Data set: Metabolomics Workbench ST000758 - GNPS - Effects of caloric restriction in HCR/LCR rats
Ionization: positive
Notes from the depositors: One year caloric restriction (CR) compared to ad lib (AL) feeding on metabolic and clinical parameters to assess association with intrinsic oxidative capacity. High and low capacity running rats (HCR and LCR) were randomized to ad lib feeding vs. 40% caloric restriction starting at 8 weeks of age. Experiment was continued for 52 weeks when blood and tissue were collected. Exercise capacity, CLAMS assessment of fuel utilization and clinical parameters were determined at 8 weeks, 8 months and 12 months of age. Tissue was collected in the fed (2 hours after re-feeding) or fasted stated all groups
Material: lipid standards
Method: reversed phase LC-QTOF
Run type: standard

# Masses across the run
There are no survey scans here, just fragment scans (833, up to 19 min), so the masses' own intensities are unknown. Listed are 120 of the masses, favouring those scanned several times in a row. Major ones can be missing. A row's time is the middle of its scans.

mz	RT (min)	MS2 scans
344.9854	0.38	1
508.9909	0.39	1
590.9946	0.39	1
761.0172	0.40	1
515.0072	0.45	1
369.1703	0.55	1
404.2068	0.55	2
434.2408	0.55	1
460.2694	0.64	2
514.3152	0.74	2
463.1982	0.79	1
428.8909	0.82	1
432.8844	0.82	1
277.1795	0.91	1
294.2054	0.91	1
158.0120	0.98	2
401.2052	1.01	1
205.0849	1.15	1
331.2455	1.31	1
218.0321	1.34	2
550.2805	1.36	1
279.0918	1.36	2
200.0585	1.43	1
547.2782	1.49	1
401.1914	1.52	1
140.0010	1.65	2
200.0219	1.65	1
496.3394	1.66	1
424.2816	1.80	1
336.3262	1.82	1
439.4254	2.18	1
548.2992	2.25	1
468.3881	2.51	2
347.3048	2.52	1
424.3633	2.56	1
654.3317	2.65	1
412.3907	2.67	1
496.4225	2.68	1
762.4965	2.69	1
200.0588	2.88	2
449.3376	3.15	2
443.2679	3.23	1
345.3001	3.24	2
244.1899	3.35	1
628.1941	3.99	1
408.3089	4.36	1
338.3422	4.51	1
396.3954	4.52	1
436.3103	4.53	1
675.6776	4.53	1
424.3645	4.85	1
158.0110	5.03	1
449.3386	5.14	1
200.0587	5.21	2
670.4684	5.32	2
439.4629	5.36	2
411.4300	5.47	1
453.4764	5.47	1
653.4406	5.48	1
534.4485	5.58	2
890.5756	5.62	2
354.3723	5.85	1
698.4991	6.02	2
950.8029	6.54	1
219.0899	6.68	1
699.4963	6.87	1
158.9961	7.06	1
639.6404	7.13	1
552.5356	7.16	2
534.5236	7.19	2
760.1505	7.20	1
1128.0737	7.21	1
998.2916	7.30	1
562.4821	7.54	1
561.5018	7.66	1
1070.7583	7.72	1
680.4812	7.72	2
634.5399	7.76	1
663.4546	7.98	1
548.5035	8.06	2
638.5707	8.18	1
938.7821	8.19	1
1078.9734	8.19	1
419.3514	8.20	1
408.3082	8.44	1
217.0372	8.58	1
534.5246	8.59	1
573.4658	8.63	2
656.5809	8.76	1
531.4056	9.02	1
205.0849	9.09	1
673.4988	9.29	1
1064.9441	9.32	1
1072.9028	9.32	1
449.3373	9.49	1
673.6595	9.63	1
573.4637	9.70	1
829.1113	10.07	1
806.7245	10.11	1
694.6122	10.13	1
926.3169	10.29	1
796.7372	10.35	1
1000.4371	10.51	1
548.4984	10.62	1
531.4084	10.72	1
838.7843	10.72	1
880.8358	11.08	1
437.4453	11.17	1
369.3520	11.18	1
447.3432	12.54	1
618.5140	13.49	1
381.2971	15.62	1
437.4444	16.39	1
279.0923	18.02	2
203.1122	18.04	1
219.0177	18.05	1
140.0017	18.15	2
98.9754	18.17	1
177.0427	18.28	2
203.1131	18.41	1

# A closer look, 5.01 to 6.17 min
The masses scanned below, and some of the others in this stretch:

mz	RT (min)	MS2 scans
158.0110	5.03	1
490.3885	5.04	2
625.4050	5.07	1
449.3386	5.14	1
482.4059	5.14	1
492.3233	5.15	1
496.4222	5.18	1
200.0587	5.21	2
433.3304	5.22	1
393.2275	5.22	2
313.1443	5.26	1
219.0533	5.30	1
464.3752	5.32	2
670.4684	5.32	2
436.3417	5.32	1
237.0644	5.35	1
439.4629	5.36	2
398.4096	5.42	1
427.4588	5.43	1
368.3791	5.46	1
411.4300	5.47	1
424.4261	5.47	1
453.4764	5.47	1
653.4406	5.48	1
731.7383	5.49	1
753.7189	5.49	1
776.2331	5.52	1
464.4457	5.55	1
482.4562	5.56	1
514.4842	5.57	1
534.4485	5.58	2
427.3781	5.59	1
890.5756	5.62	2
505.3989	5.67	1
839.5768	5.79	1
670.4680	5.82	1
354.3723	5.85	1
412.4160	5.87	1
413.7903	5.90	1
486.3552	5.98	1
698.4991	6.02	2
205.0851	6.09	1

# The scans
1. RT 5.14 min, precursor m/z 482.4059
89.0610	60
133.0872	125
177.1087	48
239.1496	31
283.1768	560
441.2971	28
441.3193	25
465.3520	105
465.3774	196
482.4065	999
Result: Composition C25H56NO7+; not identified further. This scan alone may not settle the call.

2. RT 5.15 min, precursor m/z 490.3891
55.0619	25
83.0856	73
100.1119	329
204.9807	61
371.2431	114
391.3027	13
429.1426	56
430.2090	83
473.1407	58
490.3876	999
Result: Ion formula probably C30H52NO4+. This scan alone may not settle the call.
Annotated peaks: 490.3876 = precursor; 100.1119 = C6H14N+; 83.0856 = C6H11+

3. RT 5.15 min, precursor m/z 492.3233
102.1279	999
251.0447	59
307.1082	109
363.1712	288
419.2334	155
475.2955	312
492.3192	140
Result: Neutral losses: NH3 to 475.2955. Formula candidates: C30H42N3O3+ 0.51. Under C30H42N3O3+: fragments: 475.2955 C30H39N2O3+, 419.2334 C26H31N2O3+, 363.1712 C22H23N2O3+, 307.1082 C18H15N2O3+, 102.1279 C6H16N+.

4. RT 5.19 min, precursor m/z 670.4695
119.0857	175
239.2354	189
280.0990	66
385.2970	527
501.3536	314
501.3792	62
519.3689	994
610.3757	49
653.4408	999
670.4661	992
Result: Ion formula probably C40H64NO7+.
Annotated peaks: 670.4661 = precursor; 653.4408 = C40H61O7+ (NH3 lost); 519.3689 = C31H51O6+; 501.3792 = C28H53O7+; 385.2970 = C25H39NO2+•; 119.0857 = C9H11+

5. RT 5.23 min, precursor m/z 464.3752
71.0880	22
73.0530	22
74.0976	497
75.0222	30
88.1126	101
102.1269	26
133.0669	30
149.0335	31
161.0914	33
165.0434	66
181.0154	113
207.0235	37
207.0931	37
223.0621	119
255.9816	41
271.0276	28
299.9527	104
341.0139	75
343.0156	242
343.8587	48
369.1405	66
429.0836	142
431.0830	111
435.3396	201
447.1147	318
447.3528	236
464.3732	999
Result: Low-mass fragments fit 161.0914 C6H13N2O3+, 102.1269 C6H16N+, 88.1126 C5H14N+.

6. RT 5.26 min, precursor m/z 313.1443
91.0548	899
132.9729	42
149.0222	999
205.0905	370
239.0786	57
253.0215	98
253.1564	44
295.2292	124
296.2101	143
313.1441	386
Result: Ion formula probably C19H21O4+. This scan alone may not settle the call.

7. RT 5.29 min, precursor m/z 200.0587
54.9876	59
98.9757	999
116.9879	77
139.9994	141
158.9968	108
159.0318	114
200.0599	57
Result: Likely calcium adduct ion: CaC7H14NO3+.

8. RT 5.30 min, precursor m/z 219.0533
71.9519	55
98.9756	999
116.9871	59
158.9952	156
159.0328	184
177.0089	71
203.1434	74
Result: Likely metal adduct ion.

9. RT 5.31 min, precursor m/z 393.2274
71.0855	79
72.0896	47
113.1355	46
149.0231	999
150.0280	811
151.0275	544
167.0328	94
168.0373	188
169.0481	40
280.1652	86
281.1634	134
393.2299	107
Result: Ion formula probably C22H33O6+. Another ion of the same compound would help confirm this. Much of the strong signal is not assigned to this ion.

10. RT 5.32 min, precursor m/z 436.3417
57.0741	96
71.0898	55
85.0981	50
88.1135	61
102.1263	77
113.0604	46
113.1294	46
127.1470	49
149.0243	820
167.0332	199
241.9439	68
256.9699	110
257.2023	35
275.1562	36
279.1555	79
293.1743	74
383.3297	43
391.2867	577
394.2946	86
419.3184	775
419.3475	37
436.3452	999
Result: Neutral losses: C3H6 to 394.2946. Low-mass fragments fit 113.0604 C6H9O2+.

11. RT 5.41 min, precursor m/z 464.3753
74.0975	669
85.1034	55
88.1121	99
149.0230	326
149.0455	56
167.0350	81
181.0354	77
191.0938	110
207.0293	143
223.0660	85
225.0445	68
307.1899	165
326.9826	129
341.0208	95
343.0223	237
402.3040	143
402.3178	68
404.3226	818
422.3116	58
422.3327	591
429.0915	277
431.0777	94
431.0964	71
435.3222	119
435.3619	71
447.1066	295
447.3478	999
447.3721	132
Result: Neutral losses: NH3 to 447.3478. Low-mass fragments fit 88.1121 C5H14N+.

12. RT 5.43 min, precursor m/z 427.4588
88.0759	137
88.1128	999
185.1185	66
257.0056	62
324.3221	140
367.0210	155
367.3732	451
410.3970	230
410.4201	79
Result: Low-mass fragments fit 88.1128 C5H14N+, 88.0759 C4H10NO+.

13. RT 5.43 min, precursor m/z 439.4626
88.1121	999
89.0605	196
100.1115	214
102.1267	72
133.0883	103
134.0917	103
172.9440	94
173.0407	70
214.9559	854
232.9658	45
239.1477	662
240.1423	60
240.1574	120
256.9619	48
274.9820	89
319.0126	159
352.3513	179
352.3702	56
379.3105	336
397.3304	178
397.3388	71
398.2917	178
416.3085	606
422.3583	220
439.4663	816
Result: Low-mass fragments fit 100.1115 C6H14N+, 89.0605 C4H9O2+, 88.1121 C5H14N+.

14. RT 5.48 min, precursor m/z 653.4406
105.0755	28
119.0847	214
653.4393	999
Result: Ion formula probably C40H61O7+. Another ion of the same compound would help confirm this.
Annotated peaks: 653.4393 = precursor; 119.0847 = C9H11+

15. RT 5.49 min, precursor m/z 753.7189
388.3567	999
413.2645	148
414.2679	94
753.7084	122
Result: Ion formula probably C48H94N2NaO2+. Another ion of the same compound would help confirm this.

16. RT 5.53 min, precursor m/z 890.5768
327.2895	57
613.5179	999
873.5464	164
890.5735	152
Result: Likely formula C46H81O13P ([M+NH4]+, ion C46H85NO13P+).
Annotated peaks: 890.5735 = precursor; 873.5464 = C46H82O13P+ (NH3 lost); 613.5179 = C40H69O4+; 327.2895 = C20H39O3+

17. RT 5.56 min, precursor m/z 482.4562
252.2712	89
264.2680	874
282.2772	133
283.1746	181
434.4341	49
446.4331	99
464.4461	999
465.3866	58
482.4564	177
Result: The fragments point to ceramide: Cer 18:1;O2/12:0, C30H59NO3, [M+H]+. Double-bond positions are not determined.
Annotated peaks: 482.4564 = precursor; 464.4461 = C30H58NO2+ (H2O lost); 446.4331 = C30H56NO+ (2 H2O lost); 434.4341 = C29H56NO+ (CH4O2 lost); 264.2680 = C18H34N+

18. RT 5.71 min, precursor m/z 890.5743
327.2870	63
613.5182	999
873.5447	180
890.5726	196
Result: Likely formula C46H81O13P ([M+NH4]+, ion C46H85NO13P+). Class: Glycerophospholipids.
Annotated peaks: 890.5726 = precursor; 873.5447 = C46H82O13P+ (NH3 lost); 613.5182 = C40H69O4+

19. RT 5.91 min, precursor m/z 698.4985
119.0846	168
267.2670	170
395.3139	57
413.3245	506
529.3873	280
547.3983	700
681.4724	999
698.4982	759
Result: Ion formula probably C42H68NO7+.
Annotated peaks: 698.4982 = precursor; 681.4724 = C42H65O7+ (NH3 lost); 547.3983 = C33H55O6+; 529.3873 = C33H53O5+; 413.3245 = C24H45O5+; 395.3139 = C24H43O4+; 267.2670 = C18H35O+; 119.0846 = C9H11+
Candidates for C42H64O7 [M+NH4]+, with the chance of each: CCCCCCCCCCCCCCCCCC(=O)OCC(O)C1OC(c2ccc(C)c(C)c2)OC2COC(c3ccc(C)c(C)c3)OC21 0.23; none of these 0.77

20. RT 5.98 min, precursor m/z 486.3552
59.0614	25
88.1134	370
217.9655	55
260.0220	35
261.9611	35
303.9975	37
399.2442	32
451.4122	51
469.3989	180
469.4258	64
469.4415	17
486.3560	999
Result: Ion formula probably C28H49NNaO4+. Another ion of the same compound would help confirm this.

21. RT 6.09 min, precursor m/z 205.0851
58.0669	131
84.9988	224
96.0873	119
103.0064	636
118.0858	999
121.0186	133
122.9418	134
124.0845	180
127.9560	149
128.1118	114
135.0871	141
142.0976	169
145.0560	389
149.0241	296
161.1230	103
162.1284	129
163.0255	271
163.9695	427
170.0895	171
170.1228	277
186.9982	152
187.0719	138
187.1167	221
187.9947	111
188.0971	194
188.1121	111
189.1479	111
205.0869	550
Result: Ion formula probably C12H13O3+. This spectrum alone may not be enough to confirm it. Much of the strong signal is not assigned to this ion.

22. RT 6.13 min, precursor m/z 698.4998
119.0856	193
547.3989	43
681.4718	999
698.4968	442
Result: Ion formula probably C42H68NO7+.
Annotated peaks: 698.4968 = precursor; 681.4718 = C42H65O7+ (NH3 lost); 547.3989 = C33H55O6+; 119.0856 = C9H11+

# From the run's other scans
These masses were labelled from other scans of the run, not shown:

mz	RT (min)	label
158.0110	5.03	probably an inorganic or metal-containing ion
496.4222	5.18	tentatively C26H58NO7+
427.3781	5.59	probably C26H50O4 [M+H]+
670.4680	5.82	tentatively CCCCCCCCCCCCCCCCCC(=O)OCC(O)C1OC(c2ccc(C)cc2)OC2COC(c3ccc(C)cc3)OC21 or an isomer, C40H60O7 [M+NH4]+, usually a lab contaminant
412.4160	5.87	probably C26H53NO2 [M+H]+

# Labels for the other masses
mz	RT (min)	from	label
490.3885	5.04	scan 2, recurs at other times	tentatively C30H52NO4+ (perhaps background, or a peak's tail)
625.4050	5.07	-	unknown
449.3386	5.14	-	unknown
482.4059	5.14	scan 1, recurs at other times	probably C25H56NO7+ (perhaps background, or a peak's tail)
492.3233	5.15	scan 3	unknown
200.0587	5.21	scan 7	probably a calcium adduct ion
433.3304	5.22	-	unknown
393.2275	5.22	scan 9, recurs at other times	tentatively C22H33O6+ (the spectrum may be mixed) (perhaps background, or a peak's tail)
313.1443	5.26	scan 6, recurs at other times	tentatively C19H21O4+ (perhaps background, or a peak's tail)
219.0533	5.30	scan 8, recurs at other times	probably a metal adduct ion (perhaps background, or a peak's tail)
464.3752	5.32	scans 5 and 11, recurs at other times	unknown (perhaps background, or a peak's tail)
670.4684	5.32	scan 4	tentatively C40H64NO7+
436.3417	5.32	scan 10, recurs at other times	unknown (perhaps background, or a peak's tail)
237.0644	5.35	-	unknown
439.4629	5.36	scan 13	unknown
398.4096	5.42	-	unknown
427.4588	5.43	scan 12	unknown
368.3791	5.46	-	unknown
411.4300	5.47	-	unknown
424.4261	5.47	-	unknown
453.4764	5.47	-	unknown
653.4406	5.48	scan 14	tentatively C40H61O7+
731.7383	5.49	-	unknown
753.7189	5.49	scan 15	tentatively C48H94N2NaO2+
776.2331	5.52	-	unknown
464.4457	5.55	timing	probably [M+H-H2O]+ of the molecule that gives 482.4562 (Cer 18:1;O2/12:0)
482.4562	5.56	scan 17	Cer 18:1;O2/12:0, C30H59NO3 [M+H]+
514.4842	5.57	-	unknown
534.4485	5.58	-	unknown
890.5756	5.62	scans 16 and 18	probably C46H81O13P [M+NH4]+
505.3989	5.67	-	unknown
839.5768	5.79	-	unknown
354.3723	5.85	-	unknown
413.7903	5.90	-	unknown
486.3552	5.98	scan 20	tentatively C28H49NNaO4+
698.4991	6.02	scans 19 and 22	tentatively C42H68NO7+
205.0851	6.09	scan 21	tentatively C12H13O3+ (the spectrum may be mixed)

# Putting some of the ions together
- At 5.56 min, 2 masses probably come from one molecule, Cer 18:1;O2/12:0 (C30H59NO3): 482.4562 [M+H]+ and 464.4457 [M+H-H2O]+.